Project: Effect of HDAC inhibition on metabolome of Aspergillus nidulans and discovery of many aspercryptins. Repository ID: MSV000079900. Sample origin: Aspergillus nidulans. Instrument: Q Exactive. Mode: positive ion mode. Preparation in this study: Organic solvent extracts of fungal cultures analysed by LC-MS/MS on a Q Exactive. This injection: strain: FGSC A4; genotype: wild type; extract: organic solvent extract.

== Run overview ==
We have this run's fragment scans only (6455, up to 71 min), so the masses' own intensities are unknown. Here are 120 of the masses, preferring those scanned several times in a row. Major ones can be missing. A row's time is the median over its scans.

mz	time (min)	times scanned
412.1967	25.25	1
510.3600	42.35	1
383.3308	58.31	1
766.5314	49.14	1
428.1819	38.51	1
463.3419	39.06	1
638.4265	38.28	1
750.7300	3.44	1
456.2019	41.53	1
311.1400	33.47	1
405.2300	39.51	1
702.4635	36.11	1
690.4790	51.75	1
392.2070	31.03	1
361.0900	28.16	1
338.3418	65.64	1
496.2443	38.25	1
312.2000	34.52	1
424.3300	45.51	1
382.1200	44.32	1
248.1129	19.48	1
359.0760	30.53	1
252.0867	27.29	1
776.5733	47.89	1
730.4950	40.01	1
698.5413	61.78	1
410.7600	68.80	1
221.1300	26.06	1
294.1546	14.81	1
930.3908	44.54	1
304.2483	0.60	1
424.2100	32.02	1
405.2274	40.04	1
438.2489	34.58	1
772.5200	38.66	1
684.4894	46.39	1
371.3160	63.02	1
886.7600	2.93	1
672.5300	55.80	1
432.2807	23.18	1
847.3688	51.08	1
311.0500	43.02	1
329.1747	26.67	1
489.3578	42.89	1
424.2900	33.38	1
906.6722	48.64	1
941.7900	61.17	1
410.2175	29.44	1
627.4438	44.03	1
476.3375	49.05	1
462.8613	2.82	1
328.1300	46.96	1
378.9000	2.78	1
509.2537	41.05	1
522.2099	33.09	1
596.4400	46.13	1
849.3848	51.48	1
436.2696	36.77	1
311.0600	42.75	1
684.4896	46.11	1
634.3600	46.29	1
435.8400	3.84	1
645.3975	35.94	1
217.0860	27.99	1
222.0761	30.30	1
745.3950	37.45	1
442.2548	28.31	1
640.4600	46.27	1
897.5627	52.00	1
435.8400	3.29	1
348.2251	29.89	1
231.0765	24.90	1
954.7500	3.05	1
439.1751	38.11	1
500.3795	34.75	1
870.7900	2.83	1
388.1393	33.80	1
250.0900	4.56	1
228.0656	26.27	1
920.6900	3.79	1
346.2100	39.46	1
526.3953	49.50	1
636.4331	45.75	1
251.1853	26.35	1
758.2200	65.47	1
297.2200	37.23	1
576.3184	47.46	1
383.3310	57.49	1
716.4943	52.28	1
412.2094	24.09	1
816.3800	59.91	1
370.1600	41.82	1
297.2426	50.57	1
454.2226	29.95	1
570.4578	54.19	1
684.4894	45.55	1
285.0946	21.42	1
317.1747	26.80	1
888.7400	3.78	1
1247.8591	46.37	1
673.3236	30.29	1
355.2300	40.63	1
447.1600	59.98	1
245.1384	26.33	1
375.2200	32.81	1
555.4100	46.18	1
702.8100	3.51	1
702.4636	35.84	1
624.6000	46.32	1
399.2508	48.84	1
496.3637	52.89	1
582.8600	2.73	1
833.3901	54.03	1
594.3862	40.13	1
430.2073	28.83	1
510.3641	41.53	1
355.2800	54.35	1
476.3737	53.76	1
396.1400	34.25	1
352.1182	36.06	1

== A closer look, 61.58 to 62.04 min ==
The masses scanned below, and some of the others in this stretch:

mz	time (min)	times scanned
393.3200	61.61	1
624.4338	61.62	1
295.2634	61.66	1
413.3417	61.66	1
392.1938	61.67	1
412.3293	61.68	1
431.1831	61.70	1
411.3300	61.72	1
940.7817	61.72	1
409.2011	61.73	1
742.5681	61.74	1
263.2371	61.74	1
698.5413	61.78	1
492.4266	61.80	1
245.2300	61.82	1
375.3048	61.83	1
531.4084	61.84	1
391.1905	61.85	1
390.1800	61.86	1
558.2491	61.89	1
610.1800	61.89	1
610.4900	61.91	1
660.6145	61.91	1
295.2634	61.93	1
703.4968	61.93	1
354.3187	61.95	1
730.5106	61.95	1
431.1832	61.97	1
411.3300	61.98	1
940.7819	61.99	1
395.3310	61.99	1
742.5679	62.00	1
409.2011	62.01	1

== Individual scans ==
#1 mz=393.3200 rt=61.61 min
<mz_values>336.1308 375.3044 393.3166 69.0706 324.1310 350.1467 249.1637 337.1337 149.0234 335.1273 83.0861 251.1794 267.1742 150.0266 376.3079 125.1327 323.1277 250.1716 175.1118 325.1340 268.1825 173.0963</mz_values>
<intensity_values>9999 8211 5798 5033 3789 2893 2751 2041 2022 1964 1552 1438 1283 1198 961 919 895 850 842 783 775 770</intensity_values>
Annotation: Fragments with one fitting formula: 125.1327 C9H17+, 83.0861 C6H11+, 69.0706 C5H9+.

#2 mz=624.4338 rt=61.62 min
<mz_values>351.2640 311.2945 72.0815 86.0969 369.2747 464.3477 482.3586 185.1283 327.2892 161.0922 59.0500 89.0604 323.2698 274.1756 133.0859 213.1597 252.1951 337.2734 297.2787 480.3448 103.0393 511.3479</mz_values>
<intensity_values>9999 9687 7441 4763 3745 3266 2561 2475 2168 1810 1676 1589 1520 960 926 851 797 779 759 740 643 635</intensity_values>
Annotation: Likely formula C32H57N5O7 ([M+H]+, ion C32H58N5O7+). Estimated probability 0.98.
Ranked candidates for C32H57N5O7 [M+H]+: emericellamide F, CCCCCCCCC(C)C1CC(=O)NCC(=O)NC(C(C)C)C(=O)NC(CC(C)C)C(=O)NC(C)C(=O)NC(C)C(=O)O1: 42%; emericellamide E, CCCCCCCCCC1OC(=O)C(C)NC(=O)C(C)NC(=O)C(CC(C)C)NC(=O)C(C(C)C)NC(=O)CNC(=O)C1C: 23%; none of these: 35%
Peaks: 511.3479 = C26H47N4O6+; 480.3448 = C26H46N3O5+; 369.2747 = C20H37N2O4+; 327.2892 = C20H39O3+; 323.2698 = C19H35N2O2+; 311.2945 = C20H39O2+; 297.2787 = C19H37O2+; 274.1756 = C12H24N3O4+; 213.1597 = C11H21N2O2+; 185.1283 = C9H17N2O2+; 161.0922 = C6H13N2O3+; 103.0393 = C4H7O3+; 86.0969 = C5H12N+; 72.0815 = C4H10N+; 59.0500 = C3H7O+

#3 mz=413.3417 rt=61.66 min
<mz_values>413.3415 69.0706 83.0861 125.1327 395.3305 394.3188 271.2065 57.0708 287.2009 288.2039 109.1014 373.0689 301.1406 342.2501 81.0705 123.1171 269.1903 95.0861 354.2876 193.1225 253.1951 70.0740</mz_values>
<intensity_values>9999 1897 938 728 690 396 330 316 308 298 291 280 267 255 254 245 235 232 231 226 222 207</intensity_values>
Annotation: Composition C28H45O2+; not identified further. Estimated probability 0.99.
Peaks: 413.3415 = precursor; 395.3305 = C28H43O+ (H2O lost); 287.2009 = C19H27O2+; 271.2065 = C19H27O+; 269.1903 = C19H25O+; 253.1951 = C19H25+; 193.1225 = C12H17O2+; 125.1327 = C9H17+; 123.1171 = C9H15+; 109.1014 = C8H13+; 95.0861 = C7H11+; 83.0861 = C6H11+; 81.0705 = C6H9+; 69.0706 = C5H9+; 57.0708 = C4H9+

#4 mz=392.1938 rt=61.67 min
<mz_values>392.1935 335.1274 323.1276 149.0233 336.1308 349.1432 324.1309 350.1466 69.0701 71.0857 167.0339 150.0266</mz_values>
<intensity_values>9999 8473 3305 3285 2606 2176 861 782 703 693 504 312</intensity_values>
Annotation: Fragments with one fitting formula: 71.0857 C5H11+, 69.0701 C5H9+.

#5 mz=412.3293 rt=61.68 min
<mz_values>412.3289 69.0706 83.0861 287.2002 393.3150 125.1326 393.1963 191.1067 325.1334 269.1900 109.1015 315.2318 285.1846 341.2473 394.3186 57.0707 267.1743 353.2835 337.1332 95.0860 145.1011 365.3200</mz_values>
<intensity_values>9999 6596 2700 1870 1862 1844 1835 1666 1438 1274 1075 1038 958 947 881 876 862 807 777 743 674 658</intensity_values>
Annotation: Ion formula probably C28H43O2+. What was isolated is the M+1 isotope of that ion. Estimated probability 0.70.

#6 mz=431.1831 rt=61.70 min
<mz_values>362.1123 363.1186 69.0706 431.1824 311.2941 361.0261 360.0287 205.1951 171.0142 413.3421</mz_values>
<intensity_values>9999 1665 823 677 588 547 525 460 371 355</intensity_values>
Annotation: Likely formula C25H28O5 ([M+Na]+, ion C25H28NaO5+). Estimated probability 0.92.
Ranked candidates for C25H28O5 [M+Na]+: Emericellin, CC(C)=CCOc1c(C)cc2oc3c(CC=C(C)C)ccc(O)c3c(=O)c2c1CO: 9%; Tenellone D, CC(C)=CCOc1cc(C)cc(C(=O)c2c(CC=C(C)C)ccc(O)c2C=O)c1O: 9%; Tenellone M, CC(C)=CCOc1cc(C)c2c(c1O)C(=O)c1c(CC=C(C)C)ccc(O)c1CO2: 7%; Isoemericellin, CC(C)=CCOc1c(C)cc2oc3ccc(CC=C(C)C)c(O)c3c(=O)c2c1CO: 7%; CC(C)=CCC12CC=C(C)COc3cccc(CO)c3C(O)=C(C(=O)C=C1C)C2=O: 3%; none of these: 65%
Peaks: 431.1824 = precursor; 362.1123 = C20H19NaO5+•; 69.0706 = C5H9+

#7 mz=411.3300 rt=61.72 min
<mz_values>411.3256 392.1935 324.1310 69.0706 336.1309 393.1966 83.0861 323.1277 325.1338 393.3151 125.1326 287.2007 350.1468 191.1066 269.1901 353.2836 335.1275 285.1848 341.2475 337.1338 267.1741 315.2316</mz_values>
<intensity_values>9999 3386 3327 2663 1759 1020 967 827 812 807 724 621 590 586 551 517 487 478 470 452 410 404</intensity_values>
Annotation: Fragments with one fitting formula: 125.1326 C9H17+, 83.0861 C6H11+, 69.0706 C5H9+.

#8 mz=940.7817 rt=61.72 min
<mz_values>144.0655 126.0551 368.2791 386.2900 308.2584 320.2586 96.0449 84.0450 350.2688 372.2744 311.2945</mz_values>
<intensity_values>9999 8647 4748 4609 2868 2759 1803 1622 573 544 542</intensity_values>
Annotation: Fragments with one fitting formula: 144.0655 C6H10NO3+, 96.0449 C5H6NO+, 84.0450 C4H6NO+. Commonly read as 84.0450 (glutamate or glutamine fragment), though other structures fit.

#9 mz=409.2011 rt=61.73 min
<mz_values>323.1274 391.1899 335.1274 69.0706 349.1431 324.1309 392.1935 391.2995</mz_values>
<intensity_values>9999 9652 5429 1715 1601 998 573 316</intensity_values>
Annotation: Composition C25H29O5+; not identified further. Estimated probability 0.98.
Peaks: 391.1899 = C25H27O4+ (H2O lost); 349.1431 = C22H21O4+ (C3H8O lost); 335.1274 = C21H19O4+ (C4H10O lost); 323.1274 = C20H19O4+ (C5H10O lost); 69.0706 = C5H9+

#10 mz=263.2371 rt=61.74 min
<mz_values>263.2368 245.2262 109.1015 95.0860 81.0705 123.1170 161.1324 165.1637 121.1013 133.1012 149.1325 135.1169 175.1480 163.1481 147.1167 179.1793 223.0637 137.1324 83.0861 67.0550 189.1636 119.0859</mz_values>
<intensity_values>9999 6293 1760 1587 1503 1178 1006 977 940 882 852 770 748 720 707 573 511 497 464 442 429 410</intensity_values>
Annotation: Composition C18H31O+; not identified further. Estimated probability 1.00. Class: Fatty Acyls.
Peaks: 263.2368 = precursor; 245.2262 = C18H29+ (H2O lost); 189.1636 = C14H21+ (C4H10O lost); 179.1793 = C13H23+ (C5H8O lost); 175.1480 = C13H19+ (C5H12O lost); 165.1637 = C12H21+ (C6H10O lost); 163.1481 = C12H19+; 161.1324 = C12H17+; 149.1325 = C11H17+; 147.1167 = C11H15+; 137.1324 = C10H17+; 135.1169 = C10H15+; 133.1012 = C10H13+; 123.1170 = C9H15+; 121.1013 = C9H13+; 119.0859 = C9H11+; 109.1015 = C8H13+; 95.0860 = C7H11+; 83.0861 = C6H11+; 81.0705 = C6H9+; 67.0550 = C5H7+

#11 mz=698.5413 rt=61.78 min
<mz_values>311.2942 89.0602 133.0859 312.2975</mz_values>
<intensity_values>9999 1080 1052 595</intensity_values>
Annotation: [M+NH4]+ of C36H72O11; a weak lead is CCCCCCCCCCCCCCCCCC(=O)OCCOCCOCCOCCOCCOCCOCCOCCOCCO or something close to it. Estimated probability 0.60. Class: Fatty Acyls.
Peaks: 311.2942 = C20H39O2+; 133.0859 = C6H13O3+; 89.0602 = C4H9O2+

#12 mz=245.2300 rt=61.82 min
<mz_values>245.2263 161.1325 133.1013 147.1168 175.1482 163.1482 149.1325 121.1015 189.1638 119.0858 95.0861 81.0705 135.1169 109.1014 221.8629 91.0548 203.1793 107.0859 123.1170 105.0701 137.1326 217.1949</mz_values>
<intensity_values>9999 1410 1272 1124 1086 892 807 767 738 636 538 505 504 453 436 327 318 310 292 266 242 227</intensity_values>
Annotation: Unassigned.

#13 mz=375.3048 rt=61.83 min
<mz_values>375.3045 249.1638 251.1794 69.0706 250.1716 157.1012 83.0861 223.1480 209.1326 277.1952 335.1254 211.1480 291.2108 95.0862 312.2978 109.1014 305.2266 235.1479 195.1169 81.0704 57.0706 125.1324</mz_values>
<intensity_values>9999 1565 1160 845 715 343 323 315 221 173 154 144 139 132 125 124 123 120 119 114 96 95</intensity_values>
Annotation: Composition C28H39+; not identified further. Estimated probability 1.00.
Peaks: 375.3045 = precursor; 305.2266 = C23H29+ (C5H10 lost); 291.2108 = C22H27+ (C6H12 lost); 277.1952 = C21H25+ (C7H14 lost); 251.1794 = C19H23+; 250.1716 = C19H22+•; 249.1638 = C19H21+; 235.1479 = C18H19+; 223.1480 = C17H19+; 211.1480 = C16H19+; 209.1326 = C16H17+; 195.1169 = C15H15+; 157.1012 = C12H13+; 125.1324 = C9H17+; 109.1014 = C8H13+; 95.0862 = C7H11+; 83.0861 = C6H11+; 81.0704 = C6H9+; 69.0706 = C5H9+; 57.0706 = C4H9+

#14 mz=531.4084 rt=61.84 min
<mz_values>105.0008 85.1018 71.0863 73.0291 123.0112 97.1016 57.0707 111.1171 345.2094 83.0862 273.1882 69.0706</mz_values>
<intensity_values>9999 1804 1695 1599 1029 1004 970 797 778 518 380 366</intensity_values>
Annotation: [M+H]+ of C30H58O5S; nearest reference C(CCCCC)CCCCCCOC(=O)CCSCCC(=O)OCCCCCCC(O)CCCCC, or a close isomer. Branching and double-bond position are not determined by this spectrum. (Organic acids and derivatives > Carboxylic acids and derivatives).
Peaks: 345.2094 = C18H33O4S+; 273.1882 = C15H29O2S+; 123.0112 = C3H7O3S+; 111.1171 = C8H15+; 105.0008 = C3H5O2S+; 97.1016 = C7H13+; 85.1018 = C6H13+; 83.0862 = C6H11+; 73.0291 = C3H5O2+; 71.0863 = C5H11+

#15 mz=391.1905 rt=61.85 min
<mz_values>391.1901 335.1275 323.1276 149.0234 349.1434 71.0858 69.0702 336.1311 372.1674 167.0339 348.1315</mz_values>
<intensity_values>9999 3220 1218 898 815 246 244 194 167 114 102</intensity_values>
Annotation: Likely formula C25H26O4 ([M+H]+, ion C25H27O4+). Estimated probability 0.97. Class: Isoflavonoids.
Peaks: 391.1901 = precursor; 349.1434 = C22H21O4+ (C3H6 lost); 335.1275 = C21H19O4+ (C4H8 lost); 323.1276 = C20H19O4+ (C5H8 lost); 149.0234 = C8H5O3+; 71.0858 = C5H11+; 69.0702 = C5H9+

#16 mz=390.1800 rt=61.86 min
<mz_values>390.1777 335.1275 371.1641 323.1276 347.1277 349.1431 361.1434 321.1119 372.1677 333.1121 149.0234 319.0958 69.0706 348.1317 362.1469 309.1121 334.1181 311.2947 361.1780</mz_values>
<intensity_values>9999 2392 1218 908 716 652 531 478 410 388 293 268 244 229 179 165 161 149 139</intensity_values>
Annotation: Fragments with one fitting formula: 69.0706 C5H9+. Ranked ion formulas (unconfirmed): C23H24N3O3+, score 0.13.

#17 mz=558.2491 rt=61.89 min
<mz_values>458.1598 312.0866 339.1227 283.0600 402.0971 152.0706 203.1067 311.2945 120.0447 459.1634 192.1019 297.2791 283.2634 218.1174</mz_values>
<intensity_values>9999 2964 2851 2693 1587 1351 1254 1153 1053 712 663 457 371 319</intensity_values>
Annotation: Ranked ion formulas (unconfirmed): C26H41NO10P+, score 0.12.

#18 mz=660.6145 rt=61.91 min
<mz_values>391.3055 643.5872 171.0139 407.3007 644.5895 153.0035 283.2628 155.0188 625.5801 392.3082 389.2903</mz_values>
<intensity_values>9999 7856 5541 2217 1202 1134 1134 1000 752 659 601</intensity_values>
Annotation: Ion formula probably C39H82NO6+. Estimated probability 0.53.
Peaks: 643.5872 = C39H79O6+ (NH3 lost); 625.5801 = C39H77O5+ (H2O + NH3 lost); 391.3055 = C21H43O6+; 283.2628 = C18H35O2+

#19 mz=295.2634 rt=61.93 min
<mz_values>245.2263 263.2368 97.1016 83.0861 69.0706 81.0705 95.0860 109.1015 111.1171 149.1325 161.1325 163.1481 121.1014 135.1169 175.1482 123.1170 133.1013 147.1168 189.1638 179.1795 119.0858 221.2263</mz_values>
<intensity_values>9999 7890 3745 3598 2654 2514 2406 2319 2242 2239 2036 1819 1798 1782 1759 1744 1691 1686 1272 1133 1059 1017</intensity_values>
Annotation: Likely formula C19H34O2 ([M+H]+, ion C19H35O2+). Estimated probability 0.83. Class: Fatty Acyls.
Peaks: 263.2368 = C18H31O+ (CH4O lost); 245.2263 = C18H29+; 221.2263 = C16H29+ (C3H6O2 lost); 179.1795 = C13H23+; 163.1481 = C12H19+; 161.1325 = C12H17+; 149.1325 = C11H17+; 147.1168 = C11H15+; 135.1169 = C10H15+; 133.1013 = C10H13+; 123.1170 = C9H15+; 121.1014 = C9H13+; 119.0858 = C9H11+; 111.1171 = C8H15+; 109.1015 = C8H13+; 97.1016 = C7H13+; 95.0860 = C7H11+; 83.0861 = C6H11+; 81.0705 = C6H9+; 69.0706 = C5H9+

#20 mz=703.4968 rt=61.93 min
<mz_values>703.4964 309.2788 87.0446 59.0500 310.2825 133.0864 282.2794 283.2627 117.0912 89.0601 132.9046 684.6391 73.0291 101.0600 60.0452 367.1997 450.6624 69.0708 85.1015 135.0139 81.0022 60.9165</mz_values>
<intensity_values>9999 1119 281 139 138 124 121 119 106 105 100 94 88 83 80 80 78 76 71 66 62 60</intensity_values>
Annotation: [M+Na]+ of C36H72O11; a weak lead is CCCCCCCCCCCCCCCCCC(=O)OCCOCCOCCOCCOCCOCCOCCOCCOCCO or something close to it. Another ion of the same compound would help confirm this. Estimated probability 0.58.
Peaks: 703.4964 = precursor; 283.2627 = C18H35O2+; 133.0864 = C6H13O3+; 117.0912 = C6H13O2+; 101.0600 = C5H9O2+; 89.0601 = C4H9O2+; 87.0446 = C4H7O2+; 85.1015 = C6H13+; 73.0291 = C3H5O2+; 69.0708 = C5H9+; 59.0500 = C3H7O+

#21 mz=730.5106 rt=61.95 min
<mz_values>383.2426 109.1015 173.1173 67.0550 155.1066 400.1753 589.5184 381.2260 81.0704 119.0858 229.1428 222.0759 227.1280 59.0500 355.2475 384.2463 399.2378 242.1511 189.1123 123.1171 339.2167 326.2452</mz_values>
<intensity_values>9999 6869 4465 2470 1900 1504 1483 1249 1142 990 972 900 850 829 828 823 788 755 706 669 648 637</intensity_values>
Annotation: Ranked ion formulas (unconfirmed): C39H72NO11+, score 0.64. If C39H72NO11+: fragments: 589.5184 C38H69O4+, 400.1753 C22H26NO6+, 399.2378 C21H35O7+, 383.2426 C21H35O6+, 355.2475 C20H35O5+, 339.2167 C19H31O5+, 227.1280 C12H19O4+, 222.0759 C11H12NO4+, 189.1123 C9H17O4+, 173.1173 C9H17O3+, 155.1066 C9H15O2+, 123.1171 C9H15+, 119.0858 C9H11+, 109.1015 C8H13+, 81.0704 C6H9+, 67.0550 C5H7+, 59.0500 C3H7O+.

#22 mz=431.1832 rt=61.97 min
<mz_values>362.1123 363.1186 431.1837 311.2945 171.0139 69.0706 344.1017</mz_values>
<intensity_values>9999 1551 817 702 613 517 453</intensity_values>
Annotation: Likely formula C25H28O5 ([M+Na]+, ion C25H28NaO5+). Estimated probability 0.93.
Ranked candidates for C25H28O5 [M+Na]+: Emericellin, CC(C)=CCOc1c(C)cc2oc3c(CC=C(C)C)ccc(O)c3c(=O)c2c1CO: 9%; Tenellone D, CC(C)=CCOc1cc(C)cc(C(=O)c2c(CC=C(C)C)ccc(O)c2C=O)c1O: 9%; Tenellone M, CC(C)=CCOc1cc(C)c2c(c1O)C(=O)c1c(CC=C(C)C)ccc(O)c1CO2: 7%; Isoemericellin, CC(C)=CCOc1c(C)cc2oc3ccc(CC=C(C)C)c(O)c3c(=O)c2c1CO: 7%; CC(C)=CCC12CC=C(C)COc3cccc(CO)c3C(O)=C(C(=O)C=C1C)C2=O: 3%; none of these: 65%
Peaks: 431.1837 = precursor; 362.1123 = C20H19NaO5+•; 69.0706 = C5H9+

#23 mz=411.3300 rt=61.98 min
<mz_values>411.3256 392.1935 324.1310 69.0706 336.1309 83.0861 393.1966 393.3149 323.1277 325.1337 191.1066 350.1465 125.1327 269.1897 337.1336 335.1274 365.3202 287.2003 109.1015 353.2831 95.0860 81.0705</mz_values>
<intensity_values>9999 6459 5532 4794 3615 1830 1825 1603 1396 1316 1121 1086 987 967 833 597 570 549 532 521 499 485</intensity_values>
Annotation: Fragments with one fitting formula: 125.1327 C9H17+, 109.1015 C8H13+, 95.0860 C7H11+, 83.0861 C6H11+, 81.0705 C6H9+, 69.0706 C5H9+.

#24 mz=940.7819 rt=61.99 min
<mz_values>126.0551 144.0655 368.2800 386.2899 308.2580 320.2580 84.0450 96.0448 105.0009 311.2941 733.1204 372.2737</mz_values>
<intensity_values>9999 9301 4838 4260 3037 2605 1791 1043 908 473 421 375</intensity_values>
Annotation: Fragments with one fitting formula: 144.0655 C6H10NO3+, 96.0448 C5H6NO+, 84.0450 C4H6NO+. Commonly read as 84.0450 (glutamate or glutamine fragment), though other structures fit.

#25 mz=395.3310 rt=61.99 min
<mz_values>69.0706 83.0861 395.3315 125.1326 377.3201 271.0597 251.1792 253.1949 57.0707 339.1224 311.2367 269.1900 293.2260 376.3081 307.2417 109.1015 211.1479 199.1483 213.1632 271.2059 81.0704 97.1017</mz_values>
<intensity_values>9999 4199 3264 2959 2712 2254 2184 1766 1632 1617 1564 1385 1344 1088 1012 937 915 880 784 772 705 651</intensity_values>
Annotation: Composition C28H43O+; not identified further. Estimated probability 1.00. Class: Steroids and steroid derivatives.
Peaks: 395.3315 = precursor; 377.3201 = C28H41+ (H2O lost); 311.2367 = C22H31O+ (C6H12 lost); 307.2417 = C23H31+ (C5H12O lost); 293.2260 = C22H29+; 271.2059 = C19H27O+; 269.1900 = C19H25O+; 253.1949 = C19H25+; 251.1792 = C19H23+; 211.1479 = C16H19+; 199.1483 = C15H19+; 125.1326 = C9H17+; 109.1015 = C8H13+; 97.1017 = C7H13+; 83.0861 = C6H11+; 81.0704 = C6H9+; 69.0706 = C5H9+; 57.0707 = C4H9+

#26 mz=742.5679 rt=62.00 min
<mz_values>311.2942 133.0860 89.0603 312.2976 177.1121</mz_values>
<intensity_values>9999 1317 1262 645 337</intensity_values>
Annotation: [M+NH4]+ of C38H76O12; a weak lead is CCCCCCCCCCCCCCCCCC(=O)OCCOCCOCCOCCOCCOCCOCCOCCOCCOCCO or something close to it. Estimated probability 0.69. Class: Fatty Acyls.
Peaks: 311.2942 = C20H39O2+; 133.0860 = C6H13O3+; 89.0603 = C4H9O2+

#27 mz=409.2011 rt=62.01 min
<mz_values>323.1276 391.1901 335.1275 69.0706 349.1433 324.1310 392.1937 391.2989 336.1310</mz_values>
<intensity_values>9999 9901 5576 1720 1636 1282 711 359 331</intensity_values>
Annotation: Composition C25H29O5+; not identified further. Estimated probability 0.98.
Peaks: 391.1901 = C25H27O4+ (H2O lost); 349.1433 = C22H21O4+ (C3H8O lost); 335.1275 = C21H19O4+ (C4H10O lost); 323.1276 = C20H19O4+ (C5H10O lost); 69.0706 = C5H9+

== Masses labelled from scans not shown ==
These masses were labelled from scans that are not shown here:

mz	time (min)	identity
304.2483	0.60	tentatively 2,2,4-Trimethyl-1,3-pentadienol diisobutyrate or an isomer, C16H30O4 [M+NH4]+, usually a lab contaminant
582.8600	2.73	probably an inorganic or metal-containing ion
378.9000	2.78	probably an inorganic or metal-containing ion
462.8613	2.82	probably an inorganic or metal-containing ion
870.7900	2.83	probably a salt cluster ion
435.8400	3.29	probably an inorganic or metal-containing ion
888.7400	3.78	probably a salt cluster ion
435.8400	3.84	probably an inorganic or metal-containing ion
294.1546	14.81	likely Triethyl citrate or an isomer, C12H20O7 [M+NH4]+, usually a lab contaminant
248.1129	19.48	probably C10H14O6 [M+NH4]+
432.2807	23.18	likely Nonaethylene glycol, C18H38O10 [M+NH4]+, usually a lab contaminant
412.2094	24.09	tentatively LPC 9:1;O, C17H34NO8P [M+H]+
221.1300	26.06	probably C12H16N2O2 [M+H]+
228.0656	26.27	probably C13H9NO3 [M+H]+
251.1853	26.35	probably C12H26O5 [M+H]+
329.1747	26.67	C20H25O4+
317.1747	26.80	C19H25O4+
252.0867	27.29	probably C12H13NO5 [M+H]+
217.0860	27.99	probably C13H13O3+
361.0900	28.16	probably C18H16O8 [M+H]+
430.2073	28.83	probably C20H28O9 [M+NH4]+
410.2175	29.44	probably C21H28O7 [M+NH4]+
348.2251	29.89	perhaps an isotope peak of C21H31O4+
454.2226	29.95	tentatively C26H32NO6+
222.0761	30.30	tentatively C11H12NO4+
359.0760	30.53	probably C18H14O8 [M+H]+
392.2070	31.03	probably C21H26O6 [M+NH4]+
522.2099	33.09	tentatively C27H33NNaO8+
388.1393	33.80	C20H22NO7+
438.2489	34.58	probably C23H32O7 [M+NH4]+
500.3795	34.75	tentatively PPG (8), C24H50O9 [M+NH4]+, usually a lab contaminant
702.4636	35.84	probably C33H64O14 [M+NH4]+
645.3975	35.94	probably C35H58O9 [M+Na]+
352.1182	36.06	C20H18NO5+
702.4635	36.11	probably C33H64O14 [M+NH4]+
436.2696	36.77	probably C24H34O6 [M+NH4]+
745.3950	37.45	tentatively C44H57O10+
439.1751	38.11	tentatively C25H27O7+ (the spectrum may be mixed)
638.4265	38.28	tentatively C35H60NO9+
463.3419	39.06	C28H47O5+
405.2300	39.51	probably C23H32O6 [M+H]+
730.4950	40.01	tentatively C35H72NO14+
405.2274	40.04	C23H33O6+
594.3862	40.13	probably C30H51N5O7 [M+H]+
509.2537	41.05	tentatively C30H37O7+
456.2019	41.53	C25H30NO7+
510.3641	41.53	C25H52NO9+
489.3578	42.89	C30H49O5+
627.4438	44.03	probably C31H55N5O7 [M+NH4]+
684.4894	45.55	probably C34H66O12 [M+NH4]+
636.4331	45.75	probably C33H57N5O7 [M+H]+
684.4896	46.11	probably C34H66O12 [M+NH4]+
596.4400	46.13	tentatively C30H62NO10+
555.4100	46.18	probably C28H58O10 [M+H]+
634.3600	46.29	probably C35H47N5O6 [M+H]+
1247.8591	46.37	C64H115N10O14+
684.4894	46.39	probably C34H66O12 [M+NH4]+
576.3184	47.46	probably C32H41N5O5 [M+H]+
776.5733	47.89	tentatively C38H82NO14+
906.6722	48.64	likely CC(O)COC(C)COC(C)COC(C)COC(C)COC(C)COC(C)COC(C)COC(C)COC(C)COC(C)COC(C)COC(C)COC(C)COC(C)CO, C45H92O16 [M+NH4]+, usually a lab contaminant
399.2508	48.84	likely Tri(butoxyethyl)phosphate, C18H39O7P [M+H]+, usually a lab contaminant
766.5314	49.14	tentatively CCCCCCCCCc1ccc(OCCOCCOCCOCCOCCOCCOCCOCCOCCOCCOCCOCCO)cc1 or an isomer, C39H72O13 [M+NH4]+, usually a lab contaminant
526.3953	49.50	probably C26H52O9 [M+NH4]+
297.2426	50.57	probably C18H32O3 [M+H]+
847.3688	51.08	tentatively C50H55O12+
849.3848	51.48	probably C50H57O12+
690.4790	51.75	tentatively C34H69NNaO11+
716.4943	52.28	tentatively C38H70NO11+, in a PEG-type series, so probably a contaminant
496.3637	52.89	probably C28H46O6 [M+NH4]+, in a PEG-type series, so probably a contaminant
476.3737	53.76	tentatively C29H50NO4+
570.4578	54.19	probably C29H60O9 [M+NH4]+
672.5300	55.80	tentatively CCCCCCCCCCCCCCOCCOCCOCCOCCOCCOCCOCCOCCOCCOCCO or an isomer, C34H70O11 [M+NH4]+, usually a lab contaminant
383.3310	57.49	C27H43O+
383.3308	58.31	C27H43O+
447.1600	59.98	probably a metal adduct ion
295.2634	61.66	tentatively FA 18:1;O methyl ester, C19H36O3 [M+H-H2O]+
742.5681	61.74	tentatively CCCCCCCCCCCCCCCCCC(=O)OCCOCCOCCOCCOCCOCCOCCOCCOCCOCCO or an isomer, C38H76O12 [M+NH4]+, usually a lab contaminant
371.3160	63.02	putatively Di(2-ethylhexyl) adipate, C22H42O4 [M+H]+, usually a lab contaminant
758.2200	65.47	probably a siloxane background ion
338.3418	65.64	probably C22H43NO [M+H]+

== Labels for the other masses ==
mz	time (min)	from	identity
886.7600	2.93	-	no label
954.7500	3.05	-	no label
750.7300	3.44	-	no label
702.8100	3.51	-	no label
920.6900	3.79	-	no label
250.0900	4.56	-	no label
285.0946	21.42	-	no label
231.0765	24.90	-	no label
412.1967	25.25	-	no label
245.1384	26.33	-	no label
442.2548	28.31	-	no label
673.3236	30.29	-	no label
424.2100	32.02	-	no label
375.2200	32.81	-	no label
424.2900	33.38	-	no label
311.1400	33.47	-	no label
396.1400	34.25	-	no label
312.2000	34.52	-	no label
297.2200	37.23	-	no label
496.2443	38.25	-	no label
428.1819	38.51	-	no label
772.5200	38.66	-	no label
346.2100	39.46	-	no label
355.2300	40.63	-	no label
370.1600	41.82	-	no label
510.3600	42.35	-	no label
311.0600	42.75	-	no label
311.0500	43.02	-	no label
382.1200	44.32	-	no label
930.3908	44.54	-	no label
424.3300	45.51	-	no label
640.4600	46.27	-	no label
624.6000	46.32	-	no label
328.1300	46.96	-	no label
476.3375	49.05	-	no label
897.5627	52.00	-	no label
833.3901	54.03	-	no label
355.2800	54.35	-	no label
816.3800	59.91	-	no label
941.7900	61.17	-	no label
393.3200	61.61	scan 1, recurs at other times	no label (perhaps background, or a peak's tail)
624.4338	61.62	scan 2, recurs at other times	probably C32H57N5O7 [M+H]+ (perhaps background, or a peak's tail)
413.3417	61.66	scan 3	C28H45O2+
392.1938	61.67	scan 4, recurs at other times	no label (perhaps background, or a peak's tail)
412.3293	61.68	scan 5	perhaps an isotope peak of C28H43O2+
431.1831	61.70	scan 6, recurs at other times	probably C25H28O5 [M+Na]+ (perhaps background, or a peak's tail)
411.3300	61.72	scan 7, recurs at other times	no label (perhaps background, or a peak's tail)
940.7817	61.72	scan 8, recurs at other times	no label (perhaps background, or a peak's tail)
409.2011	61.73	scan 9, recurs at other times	C25H29O5+ (perhaps background, or a peak's tail)
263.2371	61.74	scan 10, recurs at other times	C18H31O+ (perhaps background, or a peak's tail)
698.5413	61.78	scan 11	tentatively CCCCCCCCCCCCCCCCCC(=O)OCCOCCOCCOCCOCCOCCOCCOCCOCCO or an isomer, C36H72O11 [M+NH4]+, usually a lab contaminant
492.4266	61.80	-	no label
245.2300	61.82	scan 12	no label
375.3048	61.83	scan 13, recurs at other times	C28H39+ (perhaps background, or a peak's tail)
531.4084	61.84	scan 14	tentatively CCCCCCCCCCCCOC(=O)CCSCCC(=O)OCCCCCCC(O)CCCCC or an isomer, C30H58O5S [M+H]+, usually a lab contaminant
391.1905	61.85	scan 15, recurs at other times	probably C25H26O4 [M+H]+ (perhaps background, or a peak's tail)
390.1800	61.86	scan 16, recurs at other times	no label (perhaps background, or a peak's tail)
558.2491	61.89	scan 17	no label
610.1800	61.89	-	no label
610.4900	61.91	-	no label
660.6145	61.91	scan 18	tentatively C39H82NO6+
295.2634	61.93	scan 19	probably C19H34O2 [M+H]+
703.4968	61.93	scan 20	tentatively CCCCCCCCCCCCCCCCCC(=O)OCCOCCOCCOCCOCCOCCOCCOCCOCCO or an isomer, C36H72O11 [M+Na]+, usually a lab contaminant
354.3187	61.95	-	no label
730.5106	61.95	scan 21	no label
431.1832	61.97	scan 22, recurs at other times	probably C25H28O5 [M+Na]+ (perhaps background, or a peak's tail)
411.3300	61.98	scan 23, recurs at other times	no label (perhaps background, or a peak's tail)
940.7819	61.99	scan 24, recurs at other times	no label (perhaps background, or a peak's tail)
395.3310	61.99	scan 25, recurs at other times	C28H43O+ (perhaps background, or a peak's tail)
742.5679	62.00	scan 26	tentatively CCCCCCCCCCCCCCCCCC(=O)OCCOCCOCCOCCOCCOCCOCCOCCOCCOCCO or an isomer, C38H76O12 [M+NH4]+, usually a lab contaminant
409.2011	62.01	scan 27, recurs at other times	C25H29O5+ (perhaps background, or a peak's tail)
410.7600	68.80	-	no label